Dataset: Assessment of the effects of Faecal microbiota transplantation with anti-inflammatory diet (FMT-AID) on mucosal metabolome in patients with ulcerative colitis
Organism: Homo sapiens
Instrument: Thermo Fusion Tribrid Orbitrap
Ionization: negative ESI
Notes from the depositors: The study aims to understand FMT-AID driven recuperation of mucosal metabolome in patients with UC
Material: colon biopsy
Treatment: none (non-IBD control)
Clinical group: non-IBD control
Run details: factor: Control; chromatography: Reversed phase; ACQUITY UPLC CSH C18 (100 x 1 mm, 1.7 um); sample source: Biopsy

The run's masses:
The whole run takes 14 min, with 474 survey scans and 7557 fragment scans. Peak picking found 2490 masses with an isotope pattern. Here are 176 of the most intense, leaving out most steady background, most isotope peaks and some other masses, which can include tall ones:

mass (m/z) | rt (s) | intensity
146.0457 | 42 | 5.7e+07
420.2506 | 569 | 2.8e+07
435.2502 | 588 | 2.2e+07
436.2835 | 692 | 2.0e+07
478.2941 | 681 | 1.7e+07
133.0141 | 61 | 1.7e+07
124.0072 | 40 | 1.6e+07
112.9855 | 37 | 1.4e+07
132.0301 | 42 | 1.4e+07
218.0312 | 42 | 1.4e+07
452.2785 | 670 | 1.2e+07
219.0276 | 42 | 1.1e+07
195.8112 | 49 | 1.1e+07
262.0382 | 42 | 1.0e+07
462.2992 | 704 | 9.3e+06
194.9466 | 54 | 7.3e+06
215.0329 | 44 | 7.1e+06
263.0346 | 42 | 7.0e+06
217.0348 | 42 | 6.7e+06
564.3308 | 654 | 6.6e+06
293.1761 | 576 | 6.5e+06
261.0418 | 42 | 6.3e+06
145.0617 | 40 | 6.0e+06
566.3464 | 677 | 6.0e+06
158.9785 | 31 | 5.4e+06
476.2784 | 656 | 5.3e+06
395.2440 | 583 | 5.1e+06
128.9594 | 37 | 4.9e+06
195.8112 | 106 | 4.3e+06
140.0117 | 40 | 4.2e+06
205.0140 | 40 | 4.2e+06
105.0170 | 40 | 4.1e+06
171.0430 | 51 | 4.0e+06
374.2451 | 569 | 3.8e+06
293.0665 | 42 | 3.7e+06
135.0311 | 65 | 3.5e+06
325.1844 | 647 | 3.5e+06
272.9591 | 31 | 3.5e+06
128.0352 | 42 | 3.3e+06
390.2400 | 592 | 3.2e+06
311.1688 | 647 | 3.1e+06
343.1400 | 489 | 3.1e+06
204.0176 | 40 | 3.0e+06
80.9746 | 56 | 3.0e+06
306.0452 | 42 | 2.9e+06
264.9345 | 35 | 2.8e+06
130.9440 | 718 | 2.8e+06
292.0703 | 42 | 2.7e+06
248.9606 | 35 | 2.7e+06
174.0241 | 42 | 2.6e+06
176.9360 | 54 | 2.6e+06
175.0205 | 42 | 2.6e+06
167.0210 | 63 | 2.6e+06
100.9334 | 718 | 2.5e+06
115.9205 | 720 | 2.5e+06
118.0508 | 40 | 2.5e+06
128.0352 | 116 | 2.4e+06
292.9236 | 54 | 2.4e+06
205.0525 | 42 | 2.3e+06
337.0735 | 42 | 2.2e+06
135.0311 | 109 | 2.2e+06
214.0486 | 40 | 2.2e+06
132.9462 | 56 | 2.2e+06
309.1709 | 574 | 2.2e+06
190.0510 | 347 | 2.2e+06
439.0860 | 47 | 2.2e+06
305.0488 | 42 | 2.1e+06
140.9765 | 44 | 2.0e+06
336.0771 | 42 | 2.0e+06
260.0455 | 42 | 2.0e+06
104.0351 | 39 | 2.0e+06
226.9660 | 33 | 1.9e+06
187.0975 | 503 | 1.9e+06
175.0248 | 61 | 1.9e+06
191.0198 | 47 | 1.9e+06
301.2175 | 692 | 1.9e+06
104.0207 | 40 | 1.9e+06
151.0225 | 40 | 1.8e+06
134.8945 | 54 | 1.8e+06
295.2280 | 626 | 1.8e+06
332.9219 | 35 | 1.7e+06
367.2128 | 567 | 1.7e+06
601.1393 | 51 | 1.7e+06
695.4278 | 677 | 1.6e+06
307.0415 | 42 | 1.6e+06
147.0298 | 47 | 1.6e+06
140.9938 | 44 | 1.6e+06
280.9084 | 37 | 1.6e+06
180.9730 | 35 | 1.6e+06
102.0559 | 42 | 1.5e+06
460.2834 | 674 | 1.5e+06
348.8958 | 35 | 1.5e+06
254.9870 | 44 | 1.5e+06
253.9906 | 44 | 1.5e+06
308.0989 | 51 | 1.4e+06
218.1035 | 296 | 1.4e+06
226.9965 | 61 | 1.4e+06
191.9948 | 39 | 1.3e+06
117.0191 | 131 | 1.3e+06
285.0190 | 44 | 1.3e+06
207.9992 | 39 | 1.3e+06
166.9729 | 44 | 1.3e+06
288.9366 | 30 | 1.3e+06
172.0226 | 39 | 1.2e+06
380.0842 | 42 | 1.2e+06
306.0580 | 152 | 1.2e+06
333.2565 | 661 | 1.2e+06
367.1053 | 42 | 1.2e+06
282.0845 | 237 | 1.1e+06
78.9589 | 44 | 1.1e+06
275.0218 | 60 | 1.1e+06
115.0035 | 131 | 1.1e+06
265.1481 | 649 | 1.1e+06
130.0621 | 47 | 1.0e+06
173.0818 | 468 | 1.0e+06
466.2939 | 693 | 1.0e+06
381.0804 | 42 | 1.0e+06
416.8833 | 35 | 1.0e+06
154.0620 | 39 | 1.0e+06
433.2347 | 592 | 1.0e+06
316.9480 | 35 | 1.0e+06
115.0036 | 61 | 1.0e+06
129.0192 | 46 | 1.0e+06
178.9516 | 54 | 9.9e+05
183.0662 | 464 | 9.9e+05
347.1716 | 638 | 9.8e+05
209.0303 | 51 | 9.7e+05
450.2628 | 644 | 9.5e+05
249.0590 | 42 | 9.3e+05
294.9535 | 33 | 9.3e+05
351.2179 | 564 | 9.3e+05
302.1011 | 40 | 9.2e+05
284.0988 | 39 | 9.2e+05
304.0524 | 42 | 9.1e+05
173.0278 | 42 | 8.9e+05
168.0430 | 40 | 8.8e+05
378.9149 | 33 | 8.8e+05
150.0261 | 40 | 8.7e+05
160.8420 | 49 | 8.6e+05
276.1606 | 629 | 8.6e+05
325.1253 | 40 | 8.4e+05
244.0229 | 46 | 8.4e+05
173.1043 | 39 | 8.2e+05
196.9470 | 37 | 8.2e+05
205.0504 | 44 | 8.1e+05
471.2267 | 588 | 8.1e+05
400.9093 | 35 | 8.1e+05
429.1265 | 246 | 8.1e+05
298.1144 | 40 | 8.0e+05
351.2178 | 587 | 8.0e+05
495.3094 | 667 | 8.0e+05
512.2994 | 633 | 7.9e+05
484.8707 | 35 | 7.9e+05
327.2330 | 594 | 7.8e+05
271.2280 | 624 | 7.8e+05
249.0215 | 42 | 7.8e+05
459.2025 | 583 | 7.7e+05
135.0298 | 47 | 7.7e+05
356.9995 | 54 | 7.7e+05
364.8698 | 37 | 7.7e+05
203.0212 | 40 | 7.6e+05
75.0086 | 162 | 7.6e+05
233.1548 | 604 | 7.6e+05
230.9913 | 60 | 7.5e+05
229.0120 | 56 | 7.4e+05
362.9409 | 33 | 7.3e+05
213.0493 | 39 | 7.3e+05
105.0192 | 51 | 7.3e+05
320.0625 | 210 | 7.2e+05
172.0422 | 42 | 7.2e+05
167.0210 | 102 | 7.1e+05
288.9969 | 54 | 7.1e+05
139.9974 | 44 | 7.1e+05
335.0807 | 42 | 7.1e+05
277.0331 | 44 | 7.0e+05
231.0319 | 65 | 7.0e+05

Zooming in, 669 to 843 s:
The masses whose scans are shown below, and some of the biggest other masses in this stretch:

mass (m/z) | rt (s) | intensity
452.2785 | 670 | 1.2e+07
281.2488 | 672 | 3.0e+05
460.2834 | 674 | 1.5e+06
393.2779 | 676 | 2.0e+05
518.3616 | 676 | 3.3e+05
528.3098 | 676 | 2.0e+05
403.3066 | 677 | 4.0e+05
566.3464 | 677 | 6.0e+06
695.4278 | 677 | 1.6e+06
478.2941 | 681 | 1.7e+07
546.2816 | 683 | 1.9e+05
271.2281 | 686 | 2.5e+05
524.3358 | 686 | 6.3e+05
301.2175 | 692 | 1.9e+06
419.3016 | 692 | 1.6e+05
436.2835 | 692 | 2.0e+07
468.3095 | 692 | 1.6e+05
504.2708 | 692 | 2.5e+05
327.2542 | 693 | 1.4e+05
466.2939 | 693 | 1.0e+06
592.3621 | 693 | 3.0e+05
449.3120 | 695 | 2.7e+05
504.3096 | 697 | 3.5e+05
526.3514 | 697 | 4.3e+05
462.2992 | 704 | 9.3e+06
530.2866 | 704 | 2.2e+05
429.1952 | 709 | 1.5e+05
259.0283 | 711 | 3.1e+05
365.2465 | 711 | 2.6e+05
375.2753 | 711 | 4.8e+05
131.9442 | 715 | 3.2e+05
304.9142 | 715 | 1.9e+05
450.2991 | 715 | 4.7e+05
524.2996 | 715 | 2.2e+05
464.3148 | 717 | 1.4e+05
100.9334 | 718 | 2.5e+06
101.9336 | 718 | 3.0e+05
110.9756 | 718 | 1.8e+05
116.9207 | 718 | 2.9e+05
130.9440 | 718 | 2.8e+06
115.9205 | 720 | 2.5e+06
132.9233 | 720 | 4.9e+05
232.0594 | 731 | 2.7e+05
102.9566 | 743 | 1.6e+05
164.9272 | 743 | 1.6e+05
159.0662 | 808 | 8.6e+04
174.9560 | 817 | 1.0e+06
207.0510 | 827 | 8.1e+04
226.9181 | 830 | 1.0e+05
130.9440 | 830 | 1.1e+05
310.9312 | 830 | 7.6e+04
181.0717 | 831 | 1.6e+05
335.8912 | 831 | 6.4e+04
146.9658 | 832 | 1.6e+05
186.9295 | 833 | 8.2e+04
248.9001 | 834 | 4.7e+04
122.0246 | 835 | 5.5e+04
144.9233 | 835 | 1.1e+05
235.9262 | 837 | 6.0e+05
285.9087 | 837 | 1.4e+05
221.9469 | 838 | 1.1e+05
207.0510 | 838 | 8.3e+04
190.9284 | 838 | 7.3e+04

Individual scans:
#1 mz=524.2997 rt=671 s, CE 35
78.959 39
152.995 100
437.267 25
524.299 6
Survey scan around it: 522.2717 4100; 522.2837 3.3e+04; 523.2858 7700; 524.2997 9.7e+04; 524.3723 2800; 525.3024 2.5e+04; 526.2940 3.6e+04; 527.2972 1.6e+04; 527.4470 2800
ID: Lipid LPS 18:0 (C24H48NO9P, [M-H]-), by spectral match.
Annotated peaks: 78.959: O3P- | 152.995: C3H6O5P- | 437.267: C21H42O7P- (C3H5NO2 lost) | 524.299: C24H47NO9P- precursor

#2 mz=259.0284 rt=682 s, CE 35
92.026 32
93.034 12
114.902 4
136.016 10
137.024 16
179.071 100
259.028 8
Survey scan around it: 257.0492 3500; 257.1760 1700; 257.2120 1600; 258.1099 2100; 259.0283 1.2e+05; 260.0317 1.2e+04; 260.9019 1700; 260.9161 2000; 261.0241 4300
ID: Likely propyl 4-hydroxybenzoate sulfate, CCCOC(=O)c1ccc(OS(=O)(=O)O)cc1 (C10H12O6S, [M-H]-).
Annotated peaks: 92.026: C6H4O-• | 93.034: C6H5O- | 136.016: C7H4O3-• | 137.024: C7H5O3- | 179.071: C10H11O3- from *Oc1ccc(C(=O)OCCC)cc1 | 259.028: C10H11O6S- precursor
Possible structures for C10H12O6S [M-H]- (probability): propyl 4-hydroxybenzoate sulfate, CCCOC(=O)c1ccc(OS(=O)(=O)O)cc1 0.76 | not listed 0.24

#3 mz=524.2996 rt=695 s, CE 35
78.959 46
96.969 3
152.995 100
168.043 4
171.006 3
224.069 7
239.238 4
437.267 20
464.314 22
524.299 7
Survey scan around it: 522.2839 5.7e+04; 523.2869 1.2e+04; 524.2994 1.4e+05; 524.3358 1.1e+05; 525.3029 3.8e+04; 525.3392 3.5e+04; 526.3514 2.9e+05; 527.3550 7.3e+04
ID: C24H48NO9P, seen as [M-H]-: LPS 18:0. The spectrum gives chain length, not branching or attachment site.
Annotated peaks: 78.959: O3P- | 152.995: C3H6O5P- | 171.006: C3H8O6P- | 437.267: C21H42O7P- (C3H5NO2 lost) | 524.299: C24H47NO9P- precursor

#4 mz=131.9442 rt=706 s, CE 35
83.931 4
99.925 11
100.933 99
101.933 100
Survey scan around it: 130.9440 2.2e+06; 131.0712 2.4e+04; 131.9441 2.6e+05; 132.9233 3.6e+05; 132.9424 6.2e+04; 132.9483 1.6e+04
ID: Reads as inorganic or metal-containing ion.

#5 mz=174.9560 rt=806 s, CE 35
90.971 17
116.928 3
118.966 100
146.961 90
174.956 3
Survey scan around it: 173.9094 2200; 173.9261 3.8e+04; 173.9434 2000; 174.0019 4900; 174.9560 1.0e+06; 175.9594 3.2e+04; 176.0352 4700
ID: Probably not a sample metabolite as such: calcium adduct ion, CaC3H3O6-.

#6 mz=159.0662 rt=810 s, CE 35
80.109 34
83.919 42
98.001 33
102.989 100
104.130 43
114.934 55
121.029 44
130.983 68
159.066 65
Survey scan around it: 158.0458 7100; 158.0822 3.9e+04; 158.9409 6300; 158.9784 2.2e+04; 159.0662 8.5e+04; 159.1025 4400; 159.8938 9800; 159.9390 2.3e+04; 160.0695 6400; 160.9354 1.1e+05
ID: Ion formula C7H11O4-; adduct and structure open. A better scan would help confirm this. Much of the strong signal is not assigned to this ion.

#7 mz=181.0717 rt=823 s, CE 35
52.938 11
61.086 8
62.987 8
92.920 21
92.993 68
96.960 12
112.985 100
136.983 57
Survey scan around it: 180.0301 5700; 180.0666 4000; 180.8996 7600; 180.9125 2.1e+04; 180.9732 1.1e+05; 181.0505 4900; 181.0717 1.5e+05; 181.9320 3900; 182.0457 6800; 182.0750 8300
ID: Best ion formula, uncertain: C6H13O6-. Much of the strong signal is not assigned to this ion.

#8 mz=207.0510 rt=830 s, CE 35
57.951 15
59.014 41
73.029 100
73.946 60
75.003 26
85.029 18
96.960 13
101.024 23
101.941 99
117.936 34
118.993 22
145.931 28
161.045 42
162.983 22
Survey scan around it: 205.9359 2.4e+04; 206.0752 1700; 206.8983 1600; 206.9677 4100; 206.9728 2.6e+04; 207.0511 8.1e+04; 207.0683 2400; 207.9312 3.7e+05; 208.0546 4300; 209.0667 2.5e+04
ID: Ion formula C7H11O7-; adduct and structure open. Much of the strong signal is not assigned to this ion.

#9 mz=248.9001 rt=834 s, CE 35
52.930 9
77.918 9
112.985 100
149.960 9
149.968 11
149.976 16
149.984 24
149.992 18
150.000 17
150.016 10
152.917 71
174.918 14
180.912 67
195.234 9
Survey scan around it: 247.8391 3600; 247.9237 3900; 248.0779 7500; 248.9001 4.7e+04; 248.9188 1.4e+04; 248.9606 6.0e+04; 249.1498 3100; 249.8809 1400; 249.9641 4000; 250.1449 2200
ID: Reads as inorganic or metal-containing ion. The spectrum may be mixed.

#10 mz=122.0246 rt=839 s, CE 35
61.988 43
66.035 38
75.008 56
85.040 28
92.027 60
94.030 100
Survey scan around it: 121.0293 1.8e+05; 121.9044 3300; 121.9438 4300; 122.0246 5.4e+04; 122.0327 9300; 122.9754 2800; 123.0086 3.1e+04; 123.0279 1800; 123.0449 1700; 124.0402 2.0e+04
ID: Best ion formula, uncertain: C6H4NO2-.

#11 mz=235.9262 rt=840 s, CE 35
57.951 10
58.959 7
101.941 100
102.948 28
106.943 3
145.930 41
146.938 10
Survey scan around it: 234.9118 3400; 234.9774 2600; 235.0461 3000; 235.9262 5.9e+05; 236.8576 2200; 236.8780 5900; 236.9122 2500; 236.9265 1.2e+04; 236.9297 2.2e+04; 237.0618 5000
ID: Reads as inorganic or metal-containing ion.

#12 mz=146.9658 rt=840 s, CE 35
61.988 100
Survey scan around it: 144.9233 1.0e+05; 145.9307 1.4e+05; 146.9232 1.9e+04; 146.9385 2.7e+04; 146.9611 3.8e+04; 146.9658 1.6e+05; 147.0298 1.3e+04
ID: Reads as inorganic or metal-containing ion. A better scan would help confirm this.

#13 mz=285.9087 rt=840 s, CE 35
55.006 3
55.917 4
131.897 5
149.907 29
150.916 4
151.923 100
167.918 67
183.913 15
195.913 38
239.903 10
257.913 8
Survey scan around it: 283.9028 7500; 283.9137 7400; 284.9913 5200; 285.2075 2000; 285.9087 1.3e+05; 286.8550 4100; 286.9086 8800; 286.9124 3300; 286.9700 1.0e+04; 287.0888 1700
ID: Reads as inorganic or metal-containing ion.

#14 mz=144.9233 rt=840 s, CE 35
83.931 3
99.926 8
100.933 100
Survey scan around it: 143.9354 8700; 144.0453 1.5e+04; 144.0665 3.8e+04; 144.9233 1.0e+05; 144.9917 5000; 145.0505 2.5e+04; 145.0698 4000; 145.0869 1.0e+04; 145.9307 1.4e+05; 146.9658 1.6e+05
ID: Reads as inorganic or metal-containing ion.

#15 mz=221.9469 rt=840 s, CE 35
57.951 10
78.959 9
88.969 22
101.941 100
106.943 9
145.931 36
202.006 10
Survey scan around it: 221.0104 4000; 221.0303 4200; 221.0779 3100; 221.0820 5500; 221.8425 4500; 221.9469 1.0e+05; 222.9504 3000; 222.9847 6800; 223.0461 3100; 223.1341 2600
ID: Reads as inorganic or metal-containing ion.

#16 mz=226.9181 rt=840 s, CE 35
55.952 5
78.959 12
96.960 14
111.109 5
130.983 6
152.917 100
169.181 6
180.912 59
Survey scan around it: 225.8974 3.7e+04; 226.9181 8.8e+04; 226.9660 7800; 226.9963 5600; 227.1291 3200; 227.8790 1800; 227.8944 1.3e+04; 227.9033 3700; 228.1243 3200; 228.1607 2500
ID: Reads as inorganic or metal-containing ion.

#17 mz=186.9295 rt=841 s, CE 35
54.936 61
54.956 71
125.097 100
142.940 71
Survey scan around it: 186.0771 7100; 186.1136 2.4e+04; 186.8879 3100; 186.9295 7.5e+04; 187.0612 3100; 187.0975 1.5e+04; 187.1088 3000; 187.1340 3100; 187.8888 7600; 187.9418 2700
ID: Reads as inorganic or metal-containing ion.

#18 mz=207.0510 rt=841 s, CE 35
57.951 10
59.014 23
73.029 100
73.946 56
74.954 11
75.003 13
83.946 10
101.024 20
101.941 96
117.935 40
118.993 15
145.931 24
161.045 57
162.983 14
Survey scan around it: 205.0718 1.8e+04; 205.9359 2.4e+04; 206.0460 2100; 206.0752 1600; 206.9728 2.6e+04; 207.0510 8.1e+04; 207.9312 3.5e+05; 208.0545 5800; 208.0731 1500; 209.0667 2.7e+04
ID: Ion formula C7H11O7-; adduct and structure open. Much of the strong signal is not assigned to this ion.

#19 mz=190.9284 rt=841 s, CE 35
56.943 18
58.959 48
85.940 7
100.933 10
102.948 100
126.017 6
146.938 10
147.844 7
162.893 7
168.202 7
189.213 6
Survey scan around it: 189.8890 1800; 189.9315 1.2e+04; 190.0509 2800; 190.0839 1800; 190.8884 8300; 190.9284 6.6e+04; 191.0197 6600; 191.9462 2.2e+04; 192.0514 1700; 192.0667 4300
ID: Reads as inorganic or metal-containing ion.

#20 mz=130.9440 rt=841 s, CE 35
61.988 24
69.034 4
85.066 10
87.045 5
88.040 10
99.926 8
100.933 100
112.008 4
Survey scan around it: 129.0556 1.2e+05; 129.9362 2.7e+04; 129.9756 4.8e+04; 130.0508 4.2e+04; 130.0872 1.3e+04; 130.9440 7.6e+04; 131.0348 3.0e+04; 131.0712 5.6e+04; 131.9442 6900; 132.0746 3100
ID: Reads as inorganic or metal-containing ion. The spectrum may be mixed.

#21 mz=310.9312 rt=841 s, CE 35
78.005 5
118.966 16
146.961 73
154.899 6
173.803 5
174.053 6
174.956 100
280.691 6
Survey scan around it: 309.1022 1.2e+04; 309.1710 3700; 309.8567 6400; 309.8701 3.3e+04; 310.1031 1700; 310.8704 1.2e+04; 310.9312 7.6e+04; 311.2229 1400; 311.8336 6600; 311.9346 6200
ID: Reads as inorganic or metal-containing ion.

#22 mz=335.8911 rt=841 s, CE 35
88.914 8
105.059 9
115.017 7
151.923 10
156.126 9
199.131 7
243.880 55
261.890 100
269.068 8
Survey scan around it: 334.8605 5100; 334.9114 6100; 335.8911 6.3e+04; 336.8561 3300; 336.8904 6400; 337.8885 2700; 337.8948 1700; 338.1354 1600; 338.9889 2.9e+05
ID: Reads as inorganic or metal-containing ion. A better scan would help confirm this.

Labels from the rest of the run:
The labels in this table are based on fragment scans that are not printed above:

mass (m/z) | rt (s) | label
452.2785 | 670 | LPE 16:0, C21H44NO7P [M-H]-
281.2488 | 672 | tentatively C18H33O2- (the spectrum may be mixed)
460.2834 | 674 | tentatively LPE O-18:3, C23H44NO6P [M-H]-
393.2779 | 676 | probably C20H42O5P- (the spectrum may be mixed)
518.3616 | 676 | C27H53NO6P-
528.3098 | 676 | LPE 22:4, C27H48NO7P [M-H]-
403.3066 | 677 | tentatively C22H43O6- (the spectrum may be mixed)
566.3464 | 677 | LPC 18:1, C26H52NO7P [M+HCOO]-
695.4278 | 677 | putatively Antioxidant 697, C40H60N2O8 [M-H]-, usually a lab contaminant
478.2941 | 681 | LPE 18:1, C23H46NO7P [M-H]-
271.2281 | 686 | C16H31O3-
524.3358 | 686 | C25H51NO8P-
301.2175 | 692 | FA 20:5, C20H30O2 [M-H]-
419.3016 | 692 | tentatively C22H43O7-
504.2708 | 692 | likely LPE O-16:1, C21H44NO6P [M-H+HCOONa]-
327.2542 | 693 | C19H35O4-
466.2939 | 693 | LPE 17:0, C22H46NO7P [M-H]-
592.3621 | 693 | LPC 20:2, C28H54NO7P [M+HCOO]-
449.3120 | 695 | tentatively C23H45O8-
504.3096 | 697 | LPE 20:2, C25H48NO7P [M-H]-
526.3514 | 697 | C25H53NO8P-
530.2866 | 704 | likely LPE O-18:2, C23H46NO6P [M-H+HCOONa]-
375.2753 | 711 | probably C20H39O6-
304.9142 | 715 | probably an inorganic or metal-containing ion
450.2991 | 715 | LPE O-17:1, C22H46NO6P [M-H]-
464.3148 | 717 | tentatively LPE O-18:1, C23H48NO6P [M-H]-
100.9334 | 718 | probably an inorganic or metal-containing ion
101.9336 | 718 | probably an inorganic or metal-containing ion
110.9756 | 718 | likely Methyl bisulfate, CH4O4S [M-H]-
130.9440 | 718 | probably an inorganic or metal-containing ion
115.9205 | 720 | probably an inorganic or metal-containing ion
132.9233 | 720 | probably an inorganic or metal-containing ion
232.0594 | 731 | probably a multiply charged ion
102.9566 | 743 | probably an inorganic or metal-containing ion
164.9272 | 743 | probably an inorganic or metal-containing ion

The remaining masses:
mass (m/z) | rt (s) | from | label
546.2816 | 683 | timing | probably [M-H+HCOONa]- of the molecule that gives 478.2941 (LPE 18:1)
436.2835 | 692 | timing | probably [M-H]- of the molecule that gives 504.2708 (likely LPE O-16:1)
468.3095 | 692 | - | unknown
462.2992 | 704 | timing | probably [M-H]- of the molecule that gives 530.2866 (likely LPE O-18:2)
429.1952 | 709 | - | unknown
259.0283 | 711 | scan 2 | likely propyl 4-hydroxybenzoate sulfate, C10H12O6S [M-H]-
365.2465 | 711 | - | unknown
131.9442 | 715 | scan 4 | probably an inorganic or metal-containing ion
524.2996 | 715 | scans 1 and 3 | putatively LPS 18:0, C24H48NO9P [M-H]-
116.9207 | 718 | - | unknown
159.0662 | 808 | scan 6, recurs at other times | probably C7H11O4- (the spectrum may be mixed) (perhaps background, or a peak's tail)
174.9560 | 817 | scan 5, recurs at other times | probably a calcium adduct ion (perhaps background, or a peak's tail)
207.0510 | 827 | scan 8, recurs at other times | probably C7H11O7- (the spectrum may be mixed) (perhaps background, or a peak's tail)
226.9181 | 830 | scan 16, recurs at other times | probably an inorganic or metal-containing ion (perhaps background, or a peak's tail)
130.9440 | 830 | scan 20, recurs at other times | probably an inorganic or metal-containing ion (perhaps background, or a peak's tail)
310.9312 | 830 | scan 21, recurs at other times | probably an inorganic or metal-containing ion (perhaps background, or a peak's tail)
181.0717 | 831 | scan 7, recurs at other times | tentatively C6H13O6- (the spectrum may be mixed) (perhaps background, or a peak's tail)
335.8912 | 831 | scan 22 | probably an inorganic or metal-containing ion
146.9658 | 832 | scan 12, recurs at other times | probably an inorganic or metal-containing ion (perhaps background, or a peak's tail)
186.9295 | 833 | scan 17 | probably an inorganic or metal-containing ion
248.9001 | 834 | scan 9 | probably an inorganic or metal-containing ion
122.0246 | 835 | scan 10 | tentatively C6H4NO2-
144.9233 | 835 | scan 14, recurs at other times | probably an inorganic or metal-containing ion (perhaps background, or a peak's tail)
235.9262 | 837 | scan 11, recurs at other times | probably an inorganic or metal-containing ion (perhaps background, or a peak's tail)
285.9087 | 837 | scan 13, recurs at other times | probably an inorganic or metal-containing ion (perhaps background, or a peak's tail)
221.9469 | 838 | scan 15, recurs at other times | probably an inorganic or metal-containing ion (perhaps background, or a peak's tail)
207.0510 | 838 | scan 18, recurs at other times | probably C7H11O7- (the spectrum may be mixed) (perhaps background, or a peak's tail)
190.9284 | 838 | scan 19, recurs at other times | probably an inorganic or metal-containing ion (perhaps background, or a peak's tail)

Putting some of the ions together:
- At 681 s, 2 masses probably come from one molecule, LPE 18:1 (C23H46NO7P): 478.2941 [M-H]- and 546.2816 [M-H+HCOONa]-.
- At 692 s, 2 masses probably come from one molecule, likely LPE O-16:1 (C21H44NO6P): 504.2708 [M-H+HCOONa]- and 436.2835 [M-H]-.
- At 704 s, 2 masses probably come from one molecule, likely LPE O-18:2 (C23H46NO6P): 530.2866 [M-H+HCOONa]- and 462.2992 [M-H]-.